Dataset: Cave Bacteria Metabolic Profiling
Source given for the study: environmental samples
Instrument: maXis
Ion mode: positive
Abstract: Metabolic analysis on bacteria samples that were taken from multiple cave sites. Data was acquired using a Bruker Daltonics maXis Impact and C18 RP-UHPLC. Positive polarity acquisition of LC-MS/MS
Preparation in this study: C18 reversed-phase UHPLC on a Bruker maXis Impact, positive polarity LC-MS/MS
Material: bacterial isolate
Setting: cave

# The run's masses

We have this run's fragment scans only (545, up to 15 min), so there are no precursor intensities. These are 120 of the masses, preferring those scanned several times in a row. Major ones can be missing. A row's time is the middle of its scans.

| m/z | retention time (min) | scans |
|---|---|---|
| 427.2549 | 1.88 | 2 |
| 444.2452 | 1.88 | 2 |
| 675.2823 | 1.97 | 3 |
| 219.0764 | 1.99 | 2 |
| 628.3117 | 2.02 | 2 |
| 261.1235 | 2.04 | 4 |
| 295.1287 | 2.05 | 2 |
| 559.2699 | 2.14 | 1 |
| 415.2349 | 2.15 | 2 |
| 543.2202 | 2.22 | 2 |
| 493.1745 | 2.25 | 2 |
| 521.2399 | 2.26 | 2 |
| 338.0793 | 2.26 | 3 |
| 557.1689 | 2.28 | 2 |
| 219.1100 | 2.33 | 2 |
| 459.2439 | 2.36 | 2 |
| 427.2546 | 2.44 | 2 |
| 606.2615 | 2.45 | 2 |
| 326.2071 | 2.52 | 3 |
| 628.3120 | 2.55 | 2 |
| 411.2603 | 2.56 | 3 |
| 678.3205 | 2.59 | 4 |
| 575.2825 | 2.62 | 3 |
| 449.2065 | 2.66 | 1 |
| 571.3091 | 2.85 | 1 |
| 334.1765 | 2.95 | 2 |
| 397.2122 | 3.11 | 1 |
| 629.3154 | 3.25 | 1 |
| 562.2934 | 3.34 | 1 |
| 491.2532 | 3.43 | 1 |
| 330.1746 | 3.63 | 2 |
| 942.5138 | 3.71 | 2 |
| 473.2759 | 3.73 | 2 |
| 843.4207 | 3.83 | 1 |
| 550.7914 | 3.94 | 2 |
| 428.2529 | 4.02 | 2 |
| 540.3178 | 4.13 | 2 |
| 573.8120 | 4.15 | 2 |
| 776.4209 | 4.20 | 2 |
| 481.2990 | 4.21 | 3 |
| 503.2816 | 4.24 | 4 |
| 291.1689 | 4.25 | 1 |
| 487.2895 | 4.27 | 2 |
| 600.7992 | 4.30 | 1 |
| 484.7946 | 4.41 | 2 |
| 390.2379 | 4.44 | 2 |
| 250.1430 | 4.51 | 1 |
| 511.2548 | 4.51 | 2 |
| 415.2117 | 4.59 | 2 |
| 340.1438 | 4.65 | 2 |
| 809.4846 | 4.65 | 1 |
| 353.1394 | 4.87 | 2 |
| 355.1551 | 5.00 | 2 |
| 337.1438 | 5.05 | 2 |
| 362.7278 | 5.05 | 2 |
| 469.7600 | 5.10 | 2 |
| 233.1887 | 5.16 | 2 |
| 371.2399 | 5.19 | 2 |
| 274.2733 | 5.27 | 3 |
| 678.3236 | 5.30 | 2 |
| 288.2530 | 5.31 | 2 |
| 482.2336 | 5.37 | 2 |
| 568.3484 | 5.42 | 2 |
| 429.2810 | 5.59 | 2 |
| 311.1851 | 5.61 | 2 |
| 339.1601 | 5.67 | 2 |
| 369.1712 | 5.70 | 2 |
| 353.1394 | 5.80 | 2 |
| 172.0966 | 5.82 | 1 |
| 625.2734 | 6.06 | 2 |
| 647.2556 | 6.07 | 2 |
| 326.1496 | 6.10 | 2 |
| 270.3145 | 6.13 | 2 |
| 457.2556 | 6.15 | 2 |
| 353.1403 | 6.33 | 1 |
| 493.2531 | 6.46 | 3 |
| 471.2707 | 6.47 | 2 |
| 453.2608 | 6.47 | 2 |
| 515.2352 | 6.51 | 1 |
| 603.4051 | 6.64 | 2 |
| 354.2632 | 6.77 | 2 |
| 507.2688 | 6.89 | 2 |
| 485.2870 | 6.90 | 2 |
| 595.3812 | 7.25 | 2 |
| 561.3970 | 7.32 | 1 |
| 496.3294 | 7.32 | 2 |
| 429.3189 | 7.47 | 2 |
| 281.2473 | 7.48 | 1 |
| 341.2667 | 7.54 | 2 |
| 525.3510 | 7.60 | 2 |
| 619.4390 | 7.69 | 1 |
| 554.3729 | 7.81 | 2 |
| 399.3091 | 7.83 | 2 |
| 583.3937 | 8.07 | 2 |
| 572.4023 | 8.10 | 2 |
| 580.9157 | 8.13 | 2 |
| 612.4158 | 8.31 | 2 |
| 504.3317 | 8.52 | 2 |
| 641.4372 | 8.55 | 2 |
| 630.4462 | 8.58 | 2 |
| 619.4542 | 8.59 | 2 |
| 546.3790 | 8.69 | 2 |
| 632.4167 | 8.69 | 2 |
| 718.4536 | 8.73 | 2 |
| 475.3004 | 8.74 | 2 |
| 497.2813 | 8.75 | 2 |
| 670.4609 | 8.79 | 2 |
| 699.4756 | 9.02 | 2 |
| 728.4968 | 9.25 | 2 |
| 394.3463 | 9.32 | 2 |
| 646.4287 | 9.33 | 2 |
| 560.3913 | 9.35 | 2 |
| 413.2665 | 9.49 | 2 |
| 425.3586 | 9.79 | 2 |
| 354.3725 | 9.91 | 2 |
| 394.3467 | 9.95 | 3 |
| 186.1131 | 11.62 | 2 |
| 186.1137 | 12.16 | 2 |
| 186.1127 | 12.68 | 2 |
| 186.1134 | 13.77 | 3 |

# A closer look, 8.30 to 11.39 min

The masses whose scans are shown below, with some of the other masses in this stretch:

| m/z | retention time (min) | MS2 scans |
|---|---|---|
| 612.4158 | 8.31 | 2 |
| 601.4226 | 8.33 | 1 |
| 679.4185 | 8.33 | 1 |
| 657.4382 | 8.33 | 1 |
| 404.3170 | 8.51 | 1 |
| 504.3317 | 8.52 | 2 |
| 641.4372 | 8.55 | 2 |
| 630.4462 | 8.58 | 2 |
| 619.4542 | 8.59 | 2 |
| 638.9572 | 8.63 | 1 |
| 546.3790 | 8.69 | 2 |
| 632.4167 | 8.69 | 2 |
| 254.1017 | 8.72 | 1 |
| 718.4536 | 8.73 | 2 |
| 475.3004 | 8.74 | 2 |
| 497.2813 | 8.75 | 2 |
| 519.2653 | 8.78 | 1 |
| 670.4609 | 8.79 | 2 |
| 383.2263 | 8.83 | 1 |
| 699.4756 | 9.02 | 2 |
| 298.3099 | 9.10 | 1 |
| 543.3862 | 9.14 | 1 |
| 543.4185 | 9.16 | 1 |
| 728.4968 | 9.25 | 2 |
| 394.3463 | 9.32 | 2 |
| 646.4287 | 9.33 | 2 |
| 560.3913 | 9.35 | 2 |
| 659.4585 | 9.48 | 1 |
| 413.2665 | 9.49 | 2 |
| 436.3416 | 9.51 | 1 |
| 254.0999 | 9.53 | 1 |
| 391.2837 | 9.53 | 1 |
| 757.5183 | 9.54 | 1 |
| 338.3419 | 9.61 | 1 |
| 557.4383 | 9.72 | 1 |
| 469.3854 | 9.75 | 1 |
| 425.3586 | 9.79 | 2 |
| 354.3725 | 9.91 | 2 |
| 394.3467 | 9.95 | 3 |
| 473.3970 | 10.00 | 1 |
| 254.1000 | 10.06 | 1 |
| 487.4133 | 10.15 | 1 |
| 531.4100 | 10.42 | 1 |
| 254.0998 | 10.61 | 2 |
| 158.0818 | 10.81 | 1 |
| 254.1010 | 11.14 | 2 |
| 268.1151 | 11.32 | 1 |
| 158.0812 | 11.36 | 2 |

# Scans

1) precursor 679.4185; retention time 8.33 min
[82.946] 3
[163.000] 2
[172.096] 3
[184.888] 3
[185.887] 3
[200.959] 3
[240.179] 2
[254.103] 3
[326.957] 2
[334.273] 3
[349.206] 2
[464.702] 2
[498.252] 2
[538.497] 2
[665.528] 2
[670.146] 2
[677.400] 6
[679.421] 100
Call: Composition C39H60NaO8+; not identified further. Another ion of the same compound would help confirm this.

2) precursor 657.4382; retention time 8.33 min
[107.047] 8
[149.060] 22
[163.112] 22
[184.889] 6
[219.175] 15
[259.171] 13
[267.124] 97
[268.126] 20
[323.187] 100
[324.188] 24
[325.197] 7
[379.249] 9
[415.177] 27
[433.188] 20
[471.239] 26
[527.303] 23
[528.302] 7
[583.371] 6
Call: [M+H]+ of C39H60O8; best candidate, uncertain: CC(C)(C)c1cc(CCC(=O)OCC(CO)(CO)COC(=O)CCc2cc(C(C)(C)C)c(O)c(C(C)(C)C)c2)cc(C(C)(C)C)c1O. Confidence 0.63. Likely class: Benzene and substituted derivatives.
Peak formulas, by exact mass: m/z 149.060 C9H9O2+ | m/z 163.112 C11H15O+ | m/z 219.175 C15H23O+ | m/z 259.171 C17H23O2+ | m/z 267.124 C14H19O5+ | m/z 323.187 C18H27O5+ | m/z 325.197 C25H25+ | m/z 379.249 C22H35O5+ | m/z 415.177 C23H27O7+ | m/z 433.188 C23H29O8+ | m/z 471.239 C27H35O7+ (C12H26O lost) | m/z 527.303 C31H43O7+ (C8H18O lost)
Candidates for C39H60O8 [M+H]+, with the chance of each: CC(C)(C)c1cc(CCC(=O)OCC(CO)(CO)COC(=O)CCc2cc(C(C)(C)C)c(O)c(C(C)(C)C)c2)cc(C(C)(C)C)c1O 63% | CC(C)(C)c1cc(CCC(=O)OCC(C)(COC(=O)CCc2cc(C(C)(C)C)c(O)c(C(C)(C)C)c2)C(O)O)cc(C(C)(C)C)c1O 7% | other 30%

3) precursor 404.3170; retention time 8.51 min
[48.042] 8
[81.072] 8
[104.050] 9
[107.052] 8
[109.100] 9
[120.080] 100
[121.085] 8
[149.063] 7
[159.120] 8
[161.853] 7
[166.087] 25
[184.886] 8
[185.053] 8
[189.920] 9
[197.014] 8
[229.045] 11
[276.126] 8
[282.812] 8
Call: Tentatively Phe-C16:0, CCCCCCCCCCCCCCCC(=O)NC(Cc1ccccc1)C(=O)O or a related isomer (C25H41NO3, [M+H]+). Confidence 0.60. Likely class: Carboxylic acids and derivatives.
Peak formulas, by exact mass: m/z 81.072 C6H9+ | m/z 104.050 C7H6N+ | m/z 109.100 C8H13+ | m/z 120.080 C8H10N+ | m/z 166.087 C9H12NO2+

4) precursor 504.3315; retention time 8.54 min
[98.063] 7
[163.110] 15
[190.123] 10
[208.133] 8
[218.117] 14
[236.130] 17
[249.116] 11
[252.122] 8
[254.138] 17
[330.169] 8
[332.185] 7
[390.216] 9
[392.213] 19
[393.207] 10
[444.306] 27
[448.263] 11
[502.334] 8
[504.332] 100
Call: Likely formula C27H47NO6 ([M+Na]+, ion C27H47NNaO6+). This scan alone may not settle the call. Confidence 0.76.
Peak formulas, by exact mass: m/z 190.123 C12H16NO+ | m/z 236.130 C13H18NO3+ | m/z 330.169 C17H25NNaO4+ (C10H22O2 lost) | m/z 332.185 C17H27NNaO4+ (C10H20O2 lost) | m/z 444.306 C25H43NNaO4+ (C2H4O2 lost) | m/z 448.263 C23H39NNaO6+ (C4H8 lost) | m/z 504.332 C27H47NNaO6+ (precursor)

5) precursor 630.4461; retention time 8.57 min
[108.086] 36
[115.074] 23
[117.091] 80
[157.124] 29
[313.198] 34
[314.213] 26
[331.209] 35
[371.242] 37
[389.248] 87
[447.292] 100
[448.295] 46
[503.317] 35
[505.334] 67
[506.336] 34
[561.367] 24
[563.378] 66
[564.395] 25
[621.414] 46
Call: Fragments with one fitting formula: 157.124 C9H17O2+. Tentative formulas, best first: C32H66NNaO7P+, score 0.21. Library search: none.

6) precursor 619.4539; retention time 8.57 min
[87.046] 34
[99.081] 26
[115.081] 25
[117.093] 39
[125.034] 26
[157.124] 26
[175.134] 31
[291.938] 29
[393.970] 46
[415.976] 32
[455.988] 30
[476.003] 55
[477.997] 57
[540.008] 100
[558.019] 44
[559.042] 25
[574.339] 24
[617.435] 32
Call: Fragments with one fitting formula: 157.124 C9H17O2+, 117.093 C6H13O2+. No formula scored well. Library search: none.

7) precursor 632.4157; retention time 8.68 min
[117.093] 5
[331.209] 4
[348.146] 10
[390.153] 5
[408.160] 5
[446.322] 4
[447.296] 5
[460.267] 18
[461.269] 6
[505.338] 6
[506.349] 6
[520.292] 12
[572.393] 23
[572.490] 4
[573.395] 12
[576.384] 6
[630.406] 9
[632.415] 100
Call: Best ion formula, uncertain: C34H59NNaO8+. This scan alone may not settle the call. Confidence 0.73.
Peak formulas, by exact mass: m/z 348.146 C16H23NNaO6+ | m/z 390.153 C18H25NNaO7+ | m/z 408.160 C18H27NNaO8+ | m/z 460.267 C24H39NNaO6+ (C10H20O2 lost) | m/z 520.292 C26H43NNaO8+ (C8H16 lost) | m/z 572.393 C32H55NNaO6+ (C2H4O2 lost) | m/z 632.415 C34H59NNaO8+ (precursor)

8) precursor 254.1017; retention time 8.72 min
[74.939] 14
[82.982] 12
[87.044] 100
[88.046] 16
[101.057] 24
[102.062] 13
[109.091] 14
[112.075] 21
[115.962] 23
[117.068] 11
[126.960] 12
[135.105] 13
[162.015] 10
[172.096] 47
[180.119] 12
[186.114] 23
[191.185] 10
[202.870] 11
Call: Fragments with one fitting formula: 87.044 C4H7O2+. Tentative formulas, best first: C12H16NO5+, score 0.23. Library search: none.

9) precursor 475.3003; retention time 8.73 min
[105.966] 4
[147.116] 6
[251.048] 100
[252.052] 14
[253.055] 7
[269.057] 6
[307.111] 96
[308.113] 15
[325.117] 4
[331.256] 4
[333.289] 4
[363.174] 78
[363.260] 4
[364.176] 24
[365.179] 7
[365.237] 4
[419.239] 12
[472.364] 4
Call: Likely formula C28H43O4P ([M+H]+, ion C28H44O4P+). Confidence 0.87. Likely class: Organic phosphoric acids and derivatives.
Peak formulas, by exact mass: m/z 147.116 C11H15+ | m/z 307.111 C16H20O4P+ (C12H24 lost) | m/z 363.174 C20H28O4P+ (C8H16 lost) | m/z 419.239 C24H36O4P+ (C4H8 lost)

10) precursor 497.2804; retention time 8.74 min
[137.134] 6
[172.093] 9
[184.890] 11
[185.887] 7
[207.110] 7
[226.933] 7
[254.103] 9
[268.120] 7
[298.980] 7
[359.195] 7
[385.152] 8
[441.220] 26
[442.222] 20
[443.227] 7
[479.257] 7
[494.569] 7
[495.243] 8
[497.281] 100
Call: Appears at about the same time as scan 9, and the two masses fit one molecule, C28H43O4P, as [M+H]+ there and [M+Na]+ here. The ion is then C28H43NaO4P+.

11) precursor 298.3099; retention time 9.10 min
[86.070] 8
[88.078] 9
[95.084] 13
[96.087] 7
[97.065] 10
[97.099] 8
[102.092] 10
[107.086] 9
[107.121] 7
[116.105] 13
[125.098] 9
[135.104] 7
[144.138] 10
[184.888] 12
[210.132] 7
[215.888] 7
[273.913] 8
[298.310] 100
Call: Composition C19H40NO+; not identified further. This scan alone may not settle the call.

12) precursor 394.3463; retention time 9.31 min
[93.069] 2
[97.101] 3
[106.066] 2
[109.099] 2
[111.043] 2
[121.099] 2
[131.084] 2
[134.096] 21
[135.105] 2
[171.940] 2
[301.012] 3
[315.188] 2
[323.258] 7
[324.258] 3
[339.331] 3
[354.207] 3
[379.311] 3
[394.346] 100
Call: Tentatively DODPA, CC(C)(C)CC(C)(C)c1ccc(Nc2ccc(C(C)(C)CC(C)(C)C)cc2)cc1 or a related isomer (C28H43N, [M+H]+). This scan alone may not settle the call. Confidence 0.54.
Peak formulas, by exact mass: m/z 93.069 C7H9+ | m/z 97.101 C7H13+ | m/z 106.066 C7H8N+ | m/z 121.099 C9H13+ | m/z 131.084 C10H11+ | m/z 134.096 C9H12N+ | m/z 394.346 C28H44N+ (precursor)
Candidates for C28H43N [M+H]+, with the chance of each: DODPA, CC(C)(C)CC(C)(C)c1ccc(Nc2ccc(C(C)(C)CC(C)(C)C)cc2)cc1 35% | CCC(C)CC(C)(C)c1ccc(Nc2ccc(C(C)(C)CC(C)(C)C)cc2)cc1 4% | other 61%

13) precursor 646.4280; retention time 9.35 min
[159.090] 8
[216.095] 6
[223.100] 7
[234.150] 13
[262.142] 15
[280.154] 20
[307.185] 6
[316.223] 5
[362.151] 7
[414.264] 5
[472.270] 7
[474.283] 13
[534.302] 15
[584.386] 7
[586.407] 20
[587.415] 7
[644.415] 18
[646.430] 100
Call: Best ion formula, uncertain: C35H61NNaO8+. This scan alone may not settle the call. Confidence 0.74.
Peak formulas, by exact mass: m/z 234.150 C14H20NO2+ | m/z 307.185 C16H28NaO4+ | m/z 316.223 C18H31NNaO2+ | m/z 414.264 C23H37NNaO4+ | m/z 472.270 C25H39NNaO6+ (C10H22O2 lost) | m/z 474.283 C25H41NNaO6+ (C10H20O2 lost) | m/z 534.302 C27H45NNaO8+ (C8H16 lost) | m/z 584.386 C33H55NNaO6+ (C2H6O2 lost) | m/z 586.407 C33H57NNaO6+ (C2H4O2 lost) | m/z 646.430 C35H61NNaO8+ (precursor)

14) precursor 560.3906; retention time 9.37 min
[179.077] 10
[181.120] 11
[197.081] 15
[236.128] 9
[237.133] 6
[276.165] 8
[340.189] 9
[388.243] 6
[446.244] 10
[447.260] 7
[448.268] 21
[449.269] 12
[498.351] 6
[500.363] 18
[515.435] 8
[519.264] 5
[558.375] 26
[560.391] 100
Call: Best ion formula, uncertain: C31H55NNaO6+. This scan alone may not settle the call. Confidence 0.72.
Peak formulas, by exact mass: m/z 181.120 C9H18NaO2+ | m/z 197.081 C10H13O4+ | m/z 237.133 C10H21O6+ | m/z 388.243 C21H35NNaO4+ (C10H20O2 lost) | m/z 448.268 C23H39NNaO6+ (C8H16 lost) | m/z 498.351 C29H49NNaO4+ (C2H6O2 lost) | m/z 560.391 C31H55NNaO6+ (precursor)

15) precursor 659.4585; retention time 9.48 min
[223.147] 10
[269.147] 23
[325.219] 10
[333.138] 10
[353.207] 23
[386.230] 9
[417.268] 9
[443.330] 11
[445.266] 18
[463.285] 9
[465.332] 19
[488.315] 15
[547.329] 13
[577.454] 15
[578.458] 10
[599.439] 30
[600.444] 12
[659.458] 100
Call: Likely formula C36H64N2O7 ([M+Na]+, ion C36H64N2NaO7+). This scan alone may not settle the call. Confidence 0.82.
Peak formulas, by exact mass: m/z 386.230 C21H33NNaO4+ | m/z 445.266 C23H38N2NaO5+ | m/z 463.285 C25H39N2O6+ | m/z 599.439 C34H60N2NaO5+ (C2H4O2 lost) | m/z 659.458 C36H64N2NaO7+ (precursor)

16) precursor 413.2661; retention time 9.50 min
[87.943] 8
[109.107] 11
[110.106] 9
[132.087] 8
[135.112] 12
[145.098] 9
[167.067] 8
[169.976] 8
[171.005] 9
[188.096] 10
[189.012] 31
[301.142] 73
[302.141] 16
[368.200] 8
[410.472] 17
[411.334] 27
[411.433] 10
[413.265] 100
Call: Composition C24H38NaO4+; not identified further.

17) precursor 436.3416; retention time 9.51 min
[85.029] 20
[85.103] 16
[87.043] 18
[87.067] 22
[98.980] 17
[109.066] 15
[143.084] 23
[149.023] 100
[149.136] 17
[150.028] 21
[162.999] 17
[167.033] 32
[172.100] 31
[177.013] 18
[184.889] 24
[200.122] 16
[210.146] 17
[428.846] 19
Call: Best ion formula, uncertain: C26H46NO4+. Some main peaks are unassigned, so the spectrum may be mixed.

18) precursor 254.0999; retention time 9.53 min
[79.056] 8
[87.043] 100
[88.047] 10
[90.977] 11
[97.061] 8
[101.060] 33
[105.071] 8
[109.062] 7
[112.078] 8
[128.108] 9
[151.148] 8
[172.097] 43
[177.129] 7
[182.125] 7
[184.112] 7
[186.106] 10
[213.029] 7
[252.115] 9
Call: [M+Na]+ of C10H17NO5; best candidate, uncertain: 2-[acetyl(2-acetyloxyethyl)amino]ethyl acetate, CC(=O)OCCN(CCOC(C)=O)C(C)=O. This scan alone may not settle the call. Confidence 0.51.
Peak formulas, by exact mass: m/z 79.056 C6H7+ (C4H10NNaO5 lost) | m/z 87.043 C4H7O2+ (C6H10NNaO3 lost) | m/z 97.061 C4H10NaO+ (C6H7NO4 lost) | m/z 101.060 C5H9O2+ (C5H8NNaO3 lost) | m/z 105.071 C8H9+ | m/z 109.062 C5H10NaO+ (C5H7NO4 lost) | m/z 128.108 C7H14NO+ (C3H3NaO4 lost) | m/z 172.097 C8H14NO3+ (C2H3NaO2 lost)
Candidates for C10H17NO5 [M+Na]+, with the chance of each: 2-[acetyl(2-acetyloxyethyl)amino]ethyl acetate, CC(=O)OCCN(CCOC(C)=O)C(C)=O 51% | other 49%

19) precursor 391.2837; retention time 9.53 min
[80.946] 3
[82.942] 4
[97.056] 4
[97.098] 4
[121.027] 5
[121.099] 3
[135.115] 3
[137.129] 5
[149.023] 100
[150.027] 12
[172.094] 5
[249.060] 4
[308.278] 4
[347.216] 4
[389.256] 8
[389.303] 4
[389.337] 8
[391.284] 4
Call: Tentatively Dioctyl Phthalate, CCCCCCCCOC(=O)c1ccccc1C(=O)OCCCCCCCC or a related isomer (C24H38O4, [M+H]+). Confidence 0.55. Likely class: Benzene and substituted derivatives.
Peak formulas, by exact mass: m/z 121.027 C7H5O2+ | m/z 149.023 C8H5O3+ | m/z 391.284 C24H39O4+ (precursor)

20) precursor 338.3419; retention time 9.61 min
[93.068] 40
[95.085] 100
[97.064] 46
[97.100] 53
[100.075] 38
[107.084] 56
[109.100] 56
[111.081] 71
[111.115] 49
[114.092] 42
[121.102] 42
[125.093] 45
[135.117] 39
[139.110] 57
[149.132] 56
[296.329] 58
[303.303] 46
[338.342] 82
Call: Best ion formula, uncertain: C22H44NO+. Confidence 0.89.
Peak formulas, by exact mass: m/z 95.085 C7H11+ | m/z 97.064 C6H9O+ | m/z 97.100 C7H13+ | m/z 100.075 C5H10NO+ | m/z 107.084 C8H11+ | m/z 109.100 C8H13+ | m/z 111.081 C7H11O+ | m/z 111.115 C8H15+ | m/z 114.092 C6H12NO+ | m/z 121.102 C9H13+ | m/z 135.117 C10H15+ | m/z 139.110 C9H15O+ (C13H29N lost) | m/z 149.132 C11H17+ | m/z 296.329 C20H42N+ (C2H2O lost) | m/z 303.303 C22H39+ (H2O + NH3 lost) | m/z 338.342 C22H44NO+ (precursor)

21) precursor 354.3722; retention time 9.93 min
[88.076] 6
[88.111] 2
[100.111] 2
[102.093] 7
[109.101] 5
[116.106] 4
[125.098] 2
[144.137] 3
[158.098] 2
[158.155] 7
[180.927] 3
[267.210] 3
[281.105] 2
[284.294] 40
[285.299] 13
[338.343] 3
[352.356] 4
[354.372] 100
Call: Likely formula C23H47NO ([M+H]+, ion C23H48NO+). Confidence 0.86. Likely class: Fatty Acyls.
Peak formulas, by exact mass: m/z 88.076 C4H10NO+ | m/z 88.111 C5H14N+ | m/z 100.111 C6H14N+ | m/z 102.093 C5H12NO+ | m/z 109.101 C8H13+ | m/z 116.106 C6H14NO+ | m/z 125.098 C8H13O+ | m/z 144.137 C8H18NO+ | m/z 158.155 C9H20NO+ (C14H28 lost) | m/z 284.294 C18H38NO+ (C5H10 lost) | m/z 338.343 C22H44NO+ (CH4 lost) | m/z 354.372 C23H48NO+ (precursor)
Candidates for C23H47NO [M+H]+, with the chance of each: amylamine-C18:0, CCCCCCCCCCCCCCCCCC(=O)NCCCCC 17% | N-(3-methylbutyl)octadecanamide, CCCCCCCCCCCCCCCCCC(=O)NCCC(C)C 12% | other 71%

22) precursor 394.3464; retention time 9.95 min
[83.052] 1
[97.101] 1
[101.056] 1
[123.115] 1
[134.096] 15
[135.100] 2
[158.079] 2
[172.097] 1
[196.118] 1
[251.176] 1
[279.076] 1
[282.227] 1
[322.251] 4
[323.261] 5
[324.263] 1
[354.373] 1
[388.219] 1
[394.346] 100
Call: [M+H]+ of C28H43N; best candidate, uncertain: DODPA, CC(C)(C)CC(C)(C)c1ccc(Nc2ccc(C(C)(C)CC(C)(C)C)cc2)cc1. Confidence 0.52. Likely class: Benzene and substituted derivatives.
Peak formulas, by exact mass: m/z 97.101 C7H13+ | m/z 134.096 C9H12N+ | m/z 322.251 C23H32N+ (C5H12 lost) | m/z 394.346 C28H44N+ (precursor)
Candidates for C28H43N [M+H]+, with the chance of each: DODPA, CC(C)(C)CC(C)(C)c1ccc(Nc2ccc(C(C)(C)CC(C)(C)C)cc2)cc1 52% | CCC(C)CC(C)(C)c1ccc(Nc2ccc(C(C)(C)CC(C)(C)C)cc2)cc1 7% | other 41%

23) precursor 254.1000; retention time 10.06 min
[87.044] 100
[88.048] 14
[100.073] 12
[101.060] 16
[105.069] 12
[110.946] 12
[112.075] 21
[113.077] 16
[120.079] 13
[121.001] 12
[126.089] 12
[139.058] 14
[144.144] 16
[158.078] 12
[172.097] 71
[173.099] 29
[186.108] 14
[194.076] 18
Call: Best ion formula, uncertain: C10H17NNaO5+. This scan alone may not settle the call. Confidence 0.70.
Peak formulas, by exact mass: m/z 87.044 C4H7O2+ (C6H10NNaO3 lost) | m/z 101.060 C5H9O2+ (C5H8NNaO3 lost) | m/z 120.079 C6H11NNa+ (C4H6O5 lost) | m/z 126.089 C5H13NNaO+ (C5H4O4 lost) | m/z 158.078 C5H13NNaO3+ (C5H4O2 lost) | m/z 172.097 C8H14NO3+ (C2H3NaO2 lost)
Candidates for C10H17NO5 [M+Na]+, with the chance of each: 2-[acetyl(2-acetyloxyethyl)amino]ethyl acetate, CC(=O)OCCN(CCOC(C)=O)C(C)=O 32% | other 68%

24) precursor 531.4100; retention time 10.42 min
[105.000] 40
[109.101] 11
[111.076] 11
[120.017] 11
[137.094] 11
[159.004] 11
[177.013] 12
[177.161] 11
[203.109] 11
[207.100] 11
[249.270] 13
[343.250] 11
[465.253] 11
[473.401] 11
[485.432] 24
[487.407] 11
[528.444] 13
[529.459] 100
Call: Best ion formula, uncertain: C30H59O5S+. This scan alone may not settle the call. Some main peaks are unassigned, so the spectrum may be mixed.

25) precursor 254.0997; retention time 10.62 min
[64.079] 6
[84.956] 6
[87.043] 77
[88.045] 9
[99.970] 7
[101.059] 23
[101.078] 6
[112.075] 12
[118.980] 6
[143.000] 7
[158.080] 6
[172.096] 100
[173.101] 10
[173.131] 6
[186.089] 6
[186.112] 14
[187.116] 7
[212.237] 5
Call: [M+Na]+ of C10H17NO5; best candidate, uncertain: 2-[acetyl(2-acetyloxyethyl)amino]ethyl acetate, CC(=O)OCCN(CCOC(C)=O)C(C)=O. Confidence 0.59.
Peak formulas, by exact mass: m/z 87.043 C4H7O2+ (C6H10NNaO3 lost) | m/z 101.059 C5H9O2+ (C5H8NNaO3 lost)
Candidates for C10H17NO5 [M+Na]+, with the chance of each: 2-[acetyl(2-acetyloxyethyl)amino]ethyl acetate, CC(=O)OCCN(CCOC(C)=O)C(C)=O 59% | other 41%

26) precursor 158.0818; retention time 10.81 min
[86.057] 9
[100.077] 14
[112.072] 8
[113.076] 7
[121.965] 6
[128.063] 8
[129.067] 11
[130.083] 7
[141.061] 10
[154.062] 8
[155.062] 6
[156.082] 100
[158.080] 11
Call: Best ion formula, uncertain: C7H12NO3+. This scan alone may not settle the call. Some main peaks are unassigned, so the spectrum may be mixed.

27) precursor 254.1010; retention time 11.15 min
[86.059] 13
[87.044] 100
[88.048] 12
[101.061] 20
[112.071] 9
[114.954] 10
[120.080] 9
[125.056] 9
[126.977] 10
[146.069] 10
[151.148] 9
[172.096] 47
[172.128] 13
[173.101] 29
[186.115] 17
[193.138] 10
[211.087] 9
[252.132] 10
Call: [M+Na]+ of C10H17NO5; best candidate, uncertain: 2-[acetyl(2-acetyloxyethyl)amino]ethyl acetate, CC(=O)OCCN(CCOC(C)=O)C(C)=O. This scan alone may not settle the call. Confidence 0.59.
Peak formulas, by exact mass: m/z 86.059 C4H8NO+ (C6H9NaO4 lost) | m/z 87.044 C4H7O2+ (C6H10NNaO3 lost) | m/z 101.061 C5H9O2+ (C5H8NNaO3 lost) | m/z 120.080 C8H10N+ | m/z 125.056 C5H10NaO2+ (C5H7NO3 lost) | m/z 186.115 C9H16NO3+ (CHNaO2 lost)
Candidates for C10H17NO5 [M+Na]+, with the chance of each: 2-[acetyl(2-acetyloxyethyl)amino]ethyl acetate, CC(=O)OCCN(CCOC(C)=O)C(C)=O 59% | other 41%

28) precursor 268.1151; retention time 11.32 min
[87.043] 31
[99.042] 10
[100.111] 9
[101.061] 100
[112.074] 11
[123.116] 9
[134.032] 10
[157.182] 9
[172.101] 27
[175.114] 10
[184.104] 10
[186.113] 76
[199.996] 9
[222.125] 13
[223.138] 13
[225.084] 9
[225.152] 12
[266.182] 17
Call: Fragments with one fitting formula: 100.111 C6H14N+, 87.043 C4H7O2+. Tentative formulas, best first: C13H18NO5+, score 0.11. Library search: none.

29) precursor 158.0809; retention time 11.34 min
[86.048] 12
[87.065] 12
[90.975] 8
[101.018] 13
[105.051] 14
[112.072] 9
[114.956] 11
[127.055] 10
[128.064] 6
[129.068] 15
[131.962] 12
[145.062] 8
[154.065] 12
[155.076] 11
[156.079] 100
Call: Composition C7H12NO3+; not identified further. This scan alone may not settle the call. Some main peaks are unassigned, so the spectrum may be mixed.

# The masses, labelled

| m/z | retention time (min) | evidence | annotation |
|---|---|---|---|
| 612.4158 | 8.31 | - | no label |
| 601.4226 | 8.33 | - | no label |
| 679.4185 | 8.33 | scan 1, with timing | probably [M+Na]+ of the molecule that gives 657.4382 (C39H60O8), usually a lab contaminant |
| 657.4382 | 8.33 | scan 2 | tentatively CC(C)(C)c1cc(CCC(=O)OCC(CO)(CO)COC(=O)CCc2cc(C(C)(C)C)c(O)c(C(C)(C)C)c2)cc(C(C)(C)C)c1O, C39H60O8 [M+H]+, usually a lab contaminant |
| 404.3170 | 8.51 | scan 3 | tentatively Phe-C16:0 or an isomer, C25H41NO3 [M+H]+ |
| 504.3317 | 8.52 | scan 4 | probably C27H47NO6 [M+Na]+ |
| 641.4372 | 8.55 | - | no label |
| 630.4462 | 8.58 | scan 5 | no label |
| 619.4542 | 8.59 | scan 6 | no label |
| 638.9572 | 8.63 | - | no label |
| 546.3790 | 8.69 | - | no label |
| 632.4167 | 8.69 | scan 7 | tentatively C34H59NNaO8+ |
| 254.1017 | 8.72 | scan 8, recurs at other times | no label (perhaps background, or a peak's tail) |
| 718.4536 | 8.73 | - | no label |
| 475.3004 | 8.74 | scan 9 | probably C28H43O4P [M+H]+ |
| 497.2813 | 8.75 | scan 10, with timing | probably [M+Na]+ of the molecule that gives 475.3004 (C28H43O4P) |
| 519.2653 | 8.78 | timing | probably [M+2Na-H]+ of the molecule that gives 475.3004 (C28H43O4P) |
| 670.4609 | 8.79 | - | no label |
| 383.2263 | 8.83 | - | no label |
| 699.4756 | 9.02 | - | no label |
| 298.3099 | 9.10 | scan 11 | probably C19H40NO+ |
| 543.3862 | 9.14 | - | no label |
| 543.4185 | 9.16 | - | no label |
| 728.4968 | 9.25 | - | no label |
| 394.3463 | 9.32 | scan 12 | tentatively DODPA or an isomer, C28H43N [M+H]+, usually a lab contaminant |
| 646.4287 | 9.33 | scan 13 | tentatively C35H61NNaO8+ |
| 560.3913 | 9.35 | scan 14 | tentatively C31H55NNaO6+ |
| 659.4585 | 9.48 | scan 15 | probably C36H64N2O7 [M+Na]+ |
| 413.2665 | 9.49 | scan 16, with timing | probably [M+Na]+ of the molecule that gives 391.2837 (tentatively Dioctyl Phthalate or an isomer), usually a lab contaminant |
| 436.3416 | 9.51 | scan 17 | tentatively C26H46NO4+ (the spectrum may be mixed) |
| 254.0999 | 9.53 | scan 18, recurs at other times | tentatively 2-[acetyl(2-acetyloxyethyl)amino]ethyl acetate, C10H17NO5 [M+Na]+, usually a lab contaminant (perhaps background, or a peak's tail) |
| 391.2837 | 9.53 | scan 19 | tentatively Dioctyl Phthalate or an isomer, C24H38O4 [M+H]+, usually a lab contaminant |
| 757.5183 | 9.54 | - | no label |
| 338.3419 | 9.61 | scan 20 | tentatively C22H44NO+ |
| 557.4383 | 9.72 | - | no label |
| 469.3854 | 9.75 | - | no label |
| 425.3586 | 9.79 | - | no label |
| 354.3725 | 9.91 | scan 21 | probably C23H47NO [M+H]+ |
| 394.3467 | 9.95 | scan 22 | tentatively DODPA, C28H43N [M+H]+, usually a lab contaminant |
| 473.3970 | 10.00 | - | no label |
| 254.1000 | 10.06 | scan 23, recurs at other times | tentatively C10H17NNaO5+ (perhaps background, or a peak's tail) |
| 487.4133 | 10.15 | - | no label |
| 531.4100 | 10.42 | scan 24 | tentatively C30H59O5S+ (the spectrum may be mixed) |
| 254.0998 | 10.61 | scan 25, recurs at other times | tentatively 2-[acetyl(2-acetyloxyethyl)amino]ethyl acetate, C10H17NO5 [M+Na]+, usually a lab contaminant (perhaps background, or a peak's tail) |
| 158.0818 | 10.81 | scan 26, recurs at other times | tentatively C7H12NO3+ (the spectrum may be mixed) (perhaps background, or a peak's tail) |
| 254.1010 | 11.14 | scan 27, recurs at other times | tentatively 2-[acetyl(2-acetyloxyethyl)amino]ethyl acetate, C10H17NO5 [M+Na]+, usually a lab contaminant (perhaps background, or a peak's tail) |
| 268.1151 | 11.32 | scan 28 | no label |
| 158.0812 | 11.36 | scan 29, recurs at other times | probably C7H12NO3+ (the spectrum may be mixed) (perhaps background, or a peak's tail) |

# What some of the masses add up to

- At 8.33 min, 2 masses probably come from one molecule, tentatively CC(C)(C)c1cc(CCC(=O)OCC(CO)(CO)COC(=O)CCc2cc(C(C)(C)C)c(O)c(C(C)(C)C)c2)cc(C(C)(C)C)c1O (C39H60O8), usually a lab contaminant: 657.4382 [M+H]+ and 679.4185 [M+Na]+.
- At 8.74 min, 3 masses probably come from one molecule, C28H43O4P: 475.3004 [M+H]+, 497.2813 [M+Na]+ and 519.2653 [M+2Na-H]+.
- At 9.53 min, 2 masses probably come from one molecule, tentatively Dioctyl Phthalate or an isomer (C24H38O4), usually a lab contaminant: 391.2837 [M+H]+ and 413.2665 [M+Na]+.